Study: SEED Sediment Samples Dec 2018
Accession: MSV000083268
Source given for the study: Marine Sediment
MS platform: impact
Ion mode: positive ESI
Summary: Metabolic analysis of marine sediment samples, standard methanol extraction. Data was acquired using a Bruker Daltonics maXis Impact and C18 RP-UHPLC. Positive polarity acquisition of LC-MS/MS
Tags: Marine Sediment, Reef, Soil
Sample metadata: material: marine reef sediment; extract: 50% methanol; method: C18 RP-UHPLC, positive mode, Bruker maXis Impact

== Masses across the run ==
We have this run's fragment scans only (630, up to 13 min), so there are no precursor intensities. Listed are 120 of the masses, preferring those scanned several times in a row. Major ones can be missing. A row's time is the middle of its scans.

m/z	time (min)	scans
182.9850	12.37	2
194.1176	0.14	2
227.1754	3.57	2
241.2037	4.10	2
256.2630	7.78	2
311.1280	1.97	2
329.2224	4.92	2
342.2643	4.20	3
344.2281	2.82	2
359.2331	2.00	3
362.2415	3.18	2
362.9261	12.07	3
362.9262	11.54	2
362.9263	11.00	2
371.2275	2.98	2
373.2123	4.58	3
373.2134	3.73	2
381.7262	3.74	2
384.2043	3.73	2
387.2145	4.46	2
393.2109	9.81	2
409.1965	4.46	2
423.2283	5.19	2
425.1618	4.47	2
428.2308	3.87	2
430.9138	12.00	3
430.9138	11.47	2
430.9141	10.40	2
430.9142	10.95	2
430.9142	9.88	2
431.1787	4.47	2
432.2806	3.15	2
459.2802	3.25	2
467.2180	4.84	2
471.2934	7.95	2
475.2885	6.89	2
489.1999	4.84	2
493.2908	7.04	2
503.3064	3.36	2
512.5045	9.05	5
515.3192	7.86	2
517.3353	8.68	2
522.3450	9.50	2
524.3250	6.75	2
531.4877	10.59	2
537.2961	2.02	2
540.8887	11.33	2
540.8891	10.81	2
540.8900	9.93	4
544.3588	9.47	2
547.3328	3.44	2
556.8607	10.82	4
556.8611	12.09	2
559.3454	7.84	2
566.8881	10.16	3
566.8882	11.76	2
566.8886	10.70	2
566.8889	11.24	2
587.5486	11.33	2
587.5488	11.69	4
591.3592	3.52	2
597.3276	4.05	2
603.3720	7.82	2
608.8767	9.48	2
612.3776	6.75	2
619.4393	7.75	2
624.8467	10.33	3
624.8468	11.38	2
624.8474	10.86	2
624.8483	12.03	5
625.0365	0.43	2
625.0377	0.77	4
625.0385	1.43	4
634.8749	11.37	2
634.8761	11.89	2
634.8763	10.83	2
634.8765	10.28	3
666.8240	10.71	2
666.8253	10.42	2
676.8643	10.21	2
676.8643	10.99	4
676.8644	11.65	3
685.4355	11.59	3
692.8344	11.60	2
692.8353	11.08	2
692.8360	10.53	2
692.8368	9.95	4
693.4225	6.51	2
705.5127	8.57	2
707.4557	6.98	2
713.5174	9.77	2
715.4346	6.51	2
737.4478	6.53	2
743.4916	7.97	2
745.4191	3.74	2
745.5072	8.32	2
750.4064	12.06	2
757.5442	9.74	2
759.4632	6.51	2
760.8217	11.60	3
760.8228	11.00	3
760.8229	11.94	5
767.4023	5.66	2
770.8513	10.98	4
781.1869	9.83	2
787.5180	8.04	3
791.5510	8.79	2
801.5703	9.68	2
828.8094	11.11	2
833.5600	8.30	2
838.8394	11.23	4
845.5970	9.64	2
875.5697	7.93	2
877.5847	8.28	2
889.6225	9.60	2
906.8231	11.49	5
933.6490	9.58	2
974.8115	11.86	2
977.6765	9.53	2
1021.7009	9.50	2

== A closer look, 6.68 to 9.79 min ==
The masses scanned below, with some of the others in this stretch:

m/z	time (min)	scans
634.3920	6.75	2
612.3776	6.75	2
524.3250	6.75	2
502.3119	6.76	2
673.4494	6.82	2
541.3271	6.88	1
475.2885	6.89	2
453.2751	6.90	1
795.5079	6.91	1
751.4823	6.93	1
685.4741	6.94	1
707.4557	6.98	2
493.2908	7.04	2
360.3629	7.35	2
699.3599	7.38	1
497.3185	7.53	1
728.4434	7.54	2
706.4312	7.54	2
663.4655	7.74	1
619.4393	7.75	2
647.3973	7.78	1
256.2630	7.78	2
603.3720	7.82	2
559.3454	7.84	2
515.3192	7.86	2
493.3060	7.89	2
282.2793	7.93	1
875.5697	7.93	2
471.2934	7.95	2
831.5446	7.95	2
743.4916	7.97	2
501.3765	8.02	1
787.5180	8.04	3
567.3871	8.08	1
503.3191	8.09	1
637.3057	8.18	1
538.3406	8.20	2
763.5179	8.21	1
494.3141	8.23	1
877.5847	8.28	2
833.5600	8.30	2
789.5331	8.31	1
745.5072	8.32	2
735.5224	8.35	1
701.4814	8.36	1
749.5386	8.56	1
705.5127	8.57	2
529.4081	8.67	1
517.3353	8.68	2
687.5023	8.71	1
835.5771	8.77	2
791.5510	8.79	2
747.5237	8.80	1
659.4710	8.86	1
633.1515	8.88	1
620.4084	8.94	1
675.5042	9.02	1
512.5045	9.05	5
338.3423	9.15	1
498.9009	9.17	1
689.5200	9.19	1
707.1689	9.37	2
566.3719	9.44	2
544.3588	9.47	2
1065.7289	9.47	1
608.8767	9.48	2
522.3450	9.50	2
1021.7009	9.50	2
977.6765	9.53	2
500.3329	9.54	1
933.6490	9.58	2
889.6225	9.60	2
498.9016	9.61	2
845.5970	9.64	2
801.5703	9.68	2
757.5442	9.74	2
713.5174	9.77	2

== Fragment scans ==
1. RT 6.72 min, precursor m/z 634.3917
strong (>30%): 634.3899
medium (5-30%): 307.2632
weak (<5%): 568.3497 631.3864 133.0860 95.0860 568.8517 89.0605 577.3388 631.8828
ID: Low-mass fragments fit 133.0860 C6H13O3+, 95.0860 C7H11+. Formula: undetermined. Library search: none.

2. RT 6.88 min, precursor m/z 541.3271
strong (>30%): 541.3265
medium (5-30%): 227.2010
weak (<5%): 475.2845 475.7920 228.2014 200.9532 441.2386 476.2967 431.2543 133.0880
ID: Ranked ion formulas (unconfirmed): C31H45N2O6+ 0.42. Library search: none.

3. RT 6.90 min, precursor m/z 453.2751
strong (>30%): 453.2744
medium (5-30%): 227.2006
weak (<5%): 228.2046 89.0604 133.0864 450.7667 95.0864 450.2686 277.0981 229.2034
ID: Tentatively Repaglinide, CCOc1cc(CC(=O)NC(CC(C)C)c2ccccc2N2CCCCC2)ccc1C(=O)O (C27H36N2O4, [M+H]+). This scan alone may not settle the call.
Annotated peaks: m/z 227.2006 C14H27O2+; m/z 453.2744 precursor
Ranked candidates for C27H36N2O4 [M+H]+: Repaglinide, CCOc1cc(CC(=O)NC(CC(C)C)c2ccccc2N2CCCCC2)ccc1C(=O)O 56%; not listed 44%

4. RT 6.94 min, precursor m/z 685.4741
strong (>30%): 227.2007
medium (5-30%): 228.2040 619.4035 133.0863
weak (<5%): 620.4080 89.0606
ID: [M+H]+ of C34H68O13; probably CCCCCCCCCCCC(=O)OCCOCCOCCOCCOCCOCCOCCOCCOCCOCCOCCO or a near isomer.
Annotated peaks: m/z 133.0863 C6H13O3+; m/z 227.2007 C14H27O2+; m/z 619.4035 C32H59O11+

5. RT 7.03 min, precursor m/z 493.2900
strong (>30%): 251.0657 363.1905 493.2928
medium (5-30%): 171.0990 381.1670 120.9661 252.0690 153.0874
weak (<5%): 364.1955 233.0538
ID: Likely formula C22H47O8P ([M+Na]+, ion C22H47NaO8P+).
Annotated peaks: m/z 153.0874 C7H14NaO2+; m/z 171.0990 C7H16NaO3+; m/z 233.0538 C7H15NaO5P+; m/z 251.0657 C7H17NaO6P+; m/z 363.1905 C15H33NaO6P+ (C7H14O2 lost); m/z 493.2928 precursor

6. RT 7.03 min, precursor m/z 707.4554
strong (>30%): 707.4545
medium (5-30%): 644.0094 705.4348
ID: Comes out with scan 4, and the two masses fit one molecule, C34H68O13, as [M+H]+ there and [M+Na]+ here. So this ion is probably C34H68NaO13+.

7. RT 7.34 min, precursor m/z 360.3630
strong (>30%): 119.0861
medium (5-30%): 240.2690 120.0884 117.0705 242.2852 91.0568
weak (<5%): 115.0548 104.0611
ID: Tentatively (4-ethylphenyl)methyl-dimethyl-tetradecylazanium, CCCCCCCCCCCCCC[N+](C)(C)Cc1ccc(CC)cc1 or a related isomer (C25H46N, [M]+).
Annotated peaks: m/z 117.0705 C9H9+; m/z 119.0861 C9H11+; m/z 240.2690 C16H34N+ (C9H12 lost)

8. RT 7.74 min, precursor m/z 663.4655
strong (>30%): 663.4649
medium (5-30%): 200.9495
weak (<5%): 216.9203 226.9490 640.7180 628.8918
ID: Ion formula probably C33H68NaO11+. This ion alone may not settle the call.

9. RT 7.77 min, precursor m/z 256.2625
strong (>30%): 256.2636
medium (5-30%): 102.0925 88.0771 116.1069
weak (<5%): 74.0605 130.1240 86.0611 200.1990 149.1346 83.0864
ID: The ion is C16H34NO+. This scan alone may not settle the call.

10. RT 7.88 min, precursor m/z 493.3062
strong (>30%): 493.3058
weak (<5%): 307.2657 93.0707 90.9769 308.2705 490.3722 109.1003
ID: Ion formula probably C30H41N2O4+. This scan alone may not settle the call.

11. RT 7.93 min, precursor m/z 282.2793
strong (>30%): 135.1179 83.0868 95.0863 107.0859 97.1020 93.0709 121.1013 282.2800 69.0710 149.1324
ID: Likely formula C18H35NO ([M+H]+, ion C18H36NO+). Likely class: Fatty Acyls. This scan alone may not settle the call.
Annotated peaks: m/z 95.0863 C7H11+ (C11H25NO lost); m/z 97.1020 C7H13+ (C11H23NO lost); m/z 107.0859 C8H11+; m/z 121.1013 C9H13+; m/z 149.1324 C11H17+; m/z 282.2800 precursor

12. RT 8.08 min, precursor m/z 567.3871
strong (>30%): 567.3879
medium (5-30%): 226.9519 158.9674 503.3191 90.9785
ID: Ion formula probably C30H56NaO8+. This scan alone may not settle the call.

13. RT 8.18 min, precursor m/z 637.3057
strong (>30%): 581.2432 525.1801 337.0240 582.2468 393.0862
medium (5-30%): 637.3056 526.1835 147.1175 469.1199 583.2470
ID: Ion formula probably C33H51O8P2+.
Annotated peaks: m/z 147.1175 C11H15+; m/z 337.0240 C11H15O8P2+; m/z 393.0862 C15H23O8P2+; m/z 525.1801 C25H35O8P2+ (C8H16 lost); m/z 581.2432 C29H43O8P2+ (C4H8 lost); m/z 637.3056 precursor
Ranked candidates for C33H50O8P2 [M+H]+: CC(C)(C)c1ccc(OP2(=O)OCC3(CO2)COP(=O)(Oc2ccc(C(C)(C)C)cc2C(C)(C)C)OC3)c(C(C)(C)C)c1 47%; not listed 53%

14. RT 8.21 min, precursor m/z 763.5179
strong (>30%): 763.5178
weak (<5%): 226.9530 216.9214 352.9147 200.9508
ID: Ion formula probably C38H76NaO13+. This scan alone may not settle the call.

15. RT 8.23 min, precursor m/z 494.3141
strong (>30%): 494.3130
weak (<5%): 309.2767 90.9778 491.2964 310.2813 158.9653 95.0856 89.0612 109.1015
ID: Low-mass fragments fit 109.1015 C8H13+, 95.0856 C7H11+. Formula: undetermined. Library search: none.

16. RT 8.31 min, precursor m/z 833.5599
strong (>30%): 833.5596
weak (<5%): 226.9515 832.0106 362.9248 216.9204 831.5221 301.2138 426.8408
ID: Ion formula probably C42H82NaO14+. This ion alone may not settle the call.

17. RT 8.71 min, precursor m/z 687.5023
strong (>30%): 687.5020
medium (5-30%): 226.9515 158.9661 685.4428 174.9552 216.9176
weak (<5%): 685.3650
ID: Likely inorganic or metal-containing ion.

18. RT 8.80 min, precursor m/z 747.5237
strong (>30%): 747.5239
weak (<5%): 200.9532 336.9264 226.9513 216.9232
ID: Ion formula probably C38H76NaO12+. This scan alone may not settle the call.

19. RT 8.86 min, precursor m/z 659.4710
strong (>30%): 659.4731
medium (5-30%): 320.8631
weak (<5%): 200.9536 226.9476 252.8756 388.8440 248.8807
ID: Ion formula probably C34H68NaO10+. This ion alone may not settle the call.

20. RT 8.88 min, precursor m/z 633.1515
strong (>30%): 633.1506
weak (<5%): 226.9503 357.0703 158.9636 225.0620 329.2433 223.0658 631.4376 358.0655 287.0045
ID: Ion formula probably C33H31Cl2N4O3S+. This scan alone may not settle the call.
Annotated peaks: m/z 158.9636 C6H3Cl2N+•; m/z 358.0655 C19H17ClNO2S+; m/z 633.1506 precursor
Ranked candidates for C33H30Cl2N4O3S [M+H]+: Cc1cc(C)c(C2C(C#N)=C(N)N(c3ccc(Cl)c([N+](=O)[O-])c3)C3=C2C(=O)CC(C)(C)C3)cc1CSc1ccc(Cl)cc1 6%; Cc1cc(CSc2ccc(Cl)cc2)c(C)c(C2C(C#N)=C(N)N(c3cc([N+](=O)[O-])ccc3Cl)C3=C2C(=O)CC(C)(C)C3)c1 3%; Cc1cc(C)c(C2C(C#N)=C(N)N(c3cc([N+](=O)[O-])ccc3Cl)C3=C2C(=O)CC(C)(C)C3)cc1CSc1ccc(Cl)cc1 3%; not listed 88%

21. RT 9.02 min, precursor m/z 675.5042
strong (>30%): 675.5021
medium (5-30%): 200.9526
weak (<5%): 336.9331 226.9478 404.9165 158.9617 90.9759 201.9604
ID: Likely inorganic or metal-containing ion.

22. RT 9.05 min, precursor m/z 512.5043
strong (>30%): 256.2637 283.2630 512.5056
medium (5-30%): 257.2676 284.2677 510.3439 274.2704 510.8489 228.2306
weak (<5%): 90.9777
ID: The ion is C32H66NO3+. This scan alone may not settle the call.
Annotated peaks: m/z 256.2637 C16H34NO+; m/z 283.2630 C18H35O2+; m/z 512.5056 precursor

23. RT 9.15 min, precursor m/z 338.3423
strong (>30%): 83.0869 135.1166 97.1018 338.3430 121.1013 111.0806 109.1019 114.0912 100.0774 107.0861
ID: The ion is C22H44NO+.
Annotated peaks: m/z 97.1018 C7H13+; m/z 107.0861 C8H11+; m/z 109.1019 C8H13+; m/z 111.0806 C7H11O+; m/z 114.0912 C6H12NO+; m/z 121.1013 C9H13+; m/z 135.1166 C10H15+; m/z 338.3430 precursor

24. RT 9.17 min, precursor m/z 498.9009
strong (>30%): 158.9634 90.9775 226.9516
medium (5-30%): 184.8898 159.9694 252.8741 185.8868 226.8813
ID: Likely salt cluster ion.

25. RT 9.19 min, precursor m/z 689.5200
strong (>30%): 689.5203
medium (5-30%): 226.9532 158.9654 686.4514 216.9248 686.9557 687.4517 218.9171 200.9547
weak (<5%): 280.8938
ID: Likely inorganic or metal-containing ion.

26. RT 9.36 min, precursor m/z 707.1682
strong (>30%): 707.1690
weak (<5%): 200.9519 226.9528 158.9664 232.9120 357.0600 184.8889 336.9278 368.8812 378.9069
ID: Likely siloxane background ion. This scan alone may not settle the call.

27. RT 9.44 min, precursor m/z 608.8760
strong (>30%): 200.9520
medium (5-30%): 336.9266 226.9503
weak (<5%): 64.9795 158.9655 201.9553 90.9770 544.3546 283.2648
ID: Likely inorganic or metal-containing ion.

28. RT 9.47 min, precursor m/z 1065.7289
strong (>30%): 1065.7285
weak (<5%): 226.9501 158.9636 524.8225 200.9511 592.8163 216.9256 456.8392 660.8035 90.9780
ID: Ion formula probably C56H105O18+. This ion alone may not settle the call.

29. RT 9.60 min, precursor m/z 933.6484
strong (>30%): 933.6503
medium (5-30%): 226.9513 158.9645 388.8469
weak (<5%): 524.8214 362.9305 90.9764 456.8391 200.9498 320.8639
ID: Ion formula probably C48H94NaO15+. This ion alone may not settle the call.

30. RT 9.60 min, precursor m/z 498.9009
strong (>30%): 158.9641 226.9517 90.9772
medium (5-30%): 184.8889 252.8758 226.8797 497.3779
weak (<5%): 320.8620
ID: Likely salt cluster ion.

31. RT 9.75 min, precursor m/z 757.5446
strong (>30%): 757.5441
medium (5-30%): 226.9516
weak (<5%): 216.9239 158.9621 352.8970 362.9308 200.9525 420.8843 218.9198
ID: Ion formula probably C40H78NaO11+. This ion alone may not settle the call.

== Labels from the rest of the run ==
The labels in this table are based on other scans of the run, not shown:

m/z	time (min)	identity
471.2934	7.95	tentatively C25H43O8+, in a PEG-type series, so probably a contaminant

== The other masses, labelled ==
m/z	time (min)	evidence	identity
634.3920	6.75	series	likely an ethoxylated polymer, in a series 44.026 Da apart in neutral mass
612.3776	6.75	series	likely an ethoxylated polymer, in a series 44.026 Da apart in neutral mass
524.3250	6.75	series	likely an ethoxylated polymer, in a series 44.026 Da apart in neutral mass
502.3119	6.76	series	likely an ethoxylated polymer, in a series 44.026 Da apart in neutral mass
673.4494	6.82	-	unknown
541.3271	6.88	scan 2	unknown
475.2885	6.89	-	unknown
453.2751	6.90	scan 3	tentatively Repaglinide, C27H36N2O4 [M+H]+
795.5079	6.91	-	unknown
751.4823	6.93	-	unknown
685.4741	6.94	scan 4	likely CCCCCCCCCCCC(=O)OCCOCCOCCOCCOCCOCCOCCOCCOCCOCCOCCO or an isomer, C34H68O13 [M+H]+, usually a lab contaminant
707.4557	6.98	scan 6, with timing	probably [M+Na]+ of the molecule that gives 685.4741 (C34H68O13), usually a lab contaminant
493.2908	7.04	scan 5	probably C22H47O8P [M+Na]+
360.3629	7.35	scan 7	tentatively (4-ethylphenyl)methyl-dimethyl-tetradecylazanium or an isomer, C25H46N [M]+, usually a lab contaminant
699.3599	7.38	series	likely an ethoxylated polymer, in a series 44.026 Da apart in neutral mass
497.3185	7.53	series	likely an ethoxylated polymer, in a series 44.026 Da apart in neutral mass
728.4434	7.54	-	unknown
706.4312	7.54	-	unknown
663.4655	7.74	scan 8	tentatively C33H68NaO11+
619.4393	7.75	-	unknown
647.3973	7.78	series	likely an ethoxylated polymer, in a series 44.026 Da apart in neutral mass
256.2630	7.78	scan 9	probably C16H34NO+
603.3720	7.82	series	likely an ethoxylated polymer, in a series 44.026 Da apart in neutral mass
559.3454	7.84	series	likely an ethoxylated polymer, in a series 44.026 Da apart in neutral mass
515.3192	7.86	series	likely an ethoxylated polymer, in a series 44.026 Da apart in neutral mass
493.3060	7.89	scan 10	tentatively C30H41N2O4+
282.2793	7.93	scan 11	probably C18H35NO [M+H]+
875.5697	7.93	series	likely an ethoxylated polymer, in a series 44.026 Da apart in neutral mass
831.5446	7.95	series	likely an ethoxylated polymer, in a series 44.026 Da apart in neutral mass
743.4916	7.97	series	likely an ethoxylated polymer, in a series 44.026 Da apart in neutral mass
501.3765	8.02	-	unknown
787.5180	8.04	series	likely an ethoxylated polymer, in a series 44.026 Da apart in neutral mass
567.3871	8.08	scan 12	tentatively C30H56NaO8+
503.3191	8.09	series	likely an ethoxylated polymer, in a series 44.026 Da apart in neutral mass
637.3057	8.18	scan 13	tentatively C33H51O8P2+
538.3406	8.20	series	likely an ethoxylated polymer, in a series 44.026 Da apart in neutral mass
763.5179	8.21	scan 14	tentatively C38H76NaO13+, in a PEG-type series, so probably a contaminant
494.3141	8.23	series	likely an ethoxylated polymer, in a series 44.026 Da apart in neutral mass
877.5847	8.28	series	likely an ethoxylated polymer, in a series 44.026 Da apart in neutral mass
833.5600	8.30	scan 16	tentatively C42H82NaO14+, in a PEG-type series, so probably a contaminant
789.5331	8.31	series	likely an ethoxylated polymer, in a series 44.026 Da apart in neutral mass
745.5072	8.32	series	likely an ethoxylated polymer, in a series 44.026 Da apart in neutral mass
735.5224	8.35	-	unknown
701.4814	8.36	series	likely an ethoxylated polymer, in a series 44.026 Da apart in neutral mass
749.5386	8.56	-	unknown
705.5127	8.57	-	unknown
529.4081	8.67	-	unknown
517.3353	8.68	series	likely an ethoxylated polymer, in a series 44.026 Da apart in neutral mass
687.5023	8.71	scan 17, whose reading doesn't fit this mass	unknown
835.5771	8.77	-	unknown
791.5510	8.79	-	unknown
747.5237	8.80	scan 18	tentatively C38H76NaO12+
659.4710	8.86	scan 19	tentatively C34H68NaO10+
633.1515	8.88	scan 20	tentatively C33H31Cl2N4O3S+
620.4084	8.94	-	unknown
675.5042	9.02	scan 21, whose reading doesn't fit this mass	unknown
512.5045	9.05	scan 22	probably C32H66NO3+
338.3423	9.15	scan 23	C22H44NO+
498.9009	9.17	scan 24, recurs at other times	probably a salt cluster ion (perhaps background, or a peak's tail)
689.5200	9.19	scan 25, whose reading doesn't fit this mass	unknown
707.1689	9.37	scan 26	probably a siloxane background ion
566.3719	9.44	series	likely an ethoxylated polymer, in a series 44.026 Da apart in neutral mass
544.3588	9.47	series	likely an ethoxylated polymer, in a series 44.026 Da apart in neutral mass
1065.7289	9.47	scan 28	tentatively C56H105O18+, in a PEG-type series, so probably a contaminant
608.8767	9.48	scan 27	probably an inorganic or metal-containing ion
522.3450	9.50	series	likely an ethoxylated polymer, in a series 44.026 Da apart in neutral mass
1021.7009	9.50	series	likely an ethoxylated polymer, in a series 44.026 Da apart in neutral mass
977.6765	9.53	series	likely an ethoxylated polymer, in a series 44.026 Da apart in neutral mass
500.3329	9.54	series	likely an ethoxylated polymer, in a series 44.026 Da apart in neutral mass
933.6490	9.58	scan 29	tentatively C48H94NaO15+, in a PEG-type series, so probably a contaminant
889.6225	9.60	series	likely an ethoxylated polymer, in a series 44.026 Da apart in neutral mass
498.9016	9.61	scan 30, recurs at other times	probably a salt cluster ion (perhaps background, or a peak's tail)
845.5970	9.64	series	likely an ethoxylated polymer, in a series 44.026 Da apart in neutral mass
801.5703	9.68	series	likely an ethoxylated polymer, in a series 44.026 Da apart in neutral mass
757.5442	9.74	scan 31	tentatively C40H78NaO11+, in a PEG-type series, so probably a contaminant
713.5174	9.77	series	likely an ethoxylated polymer, in a series 44.026 Da apart in neutral mass

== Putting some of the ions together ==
- At 6.94 min, 2 masses probably come from one molecule, likely CCCCCCCCCCCC(=O)OCCOCCOCCOCCOCCOCCOCCOCCOCCOCCOCCO or an isomer (C34H68O13), usually a lab contaminant: 685.4741 [M+H]+ and 707.4557 [M+Na]+.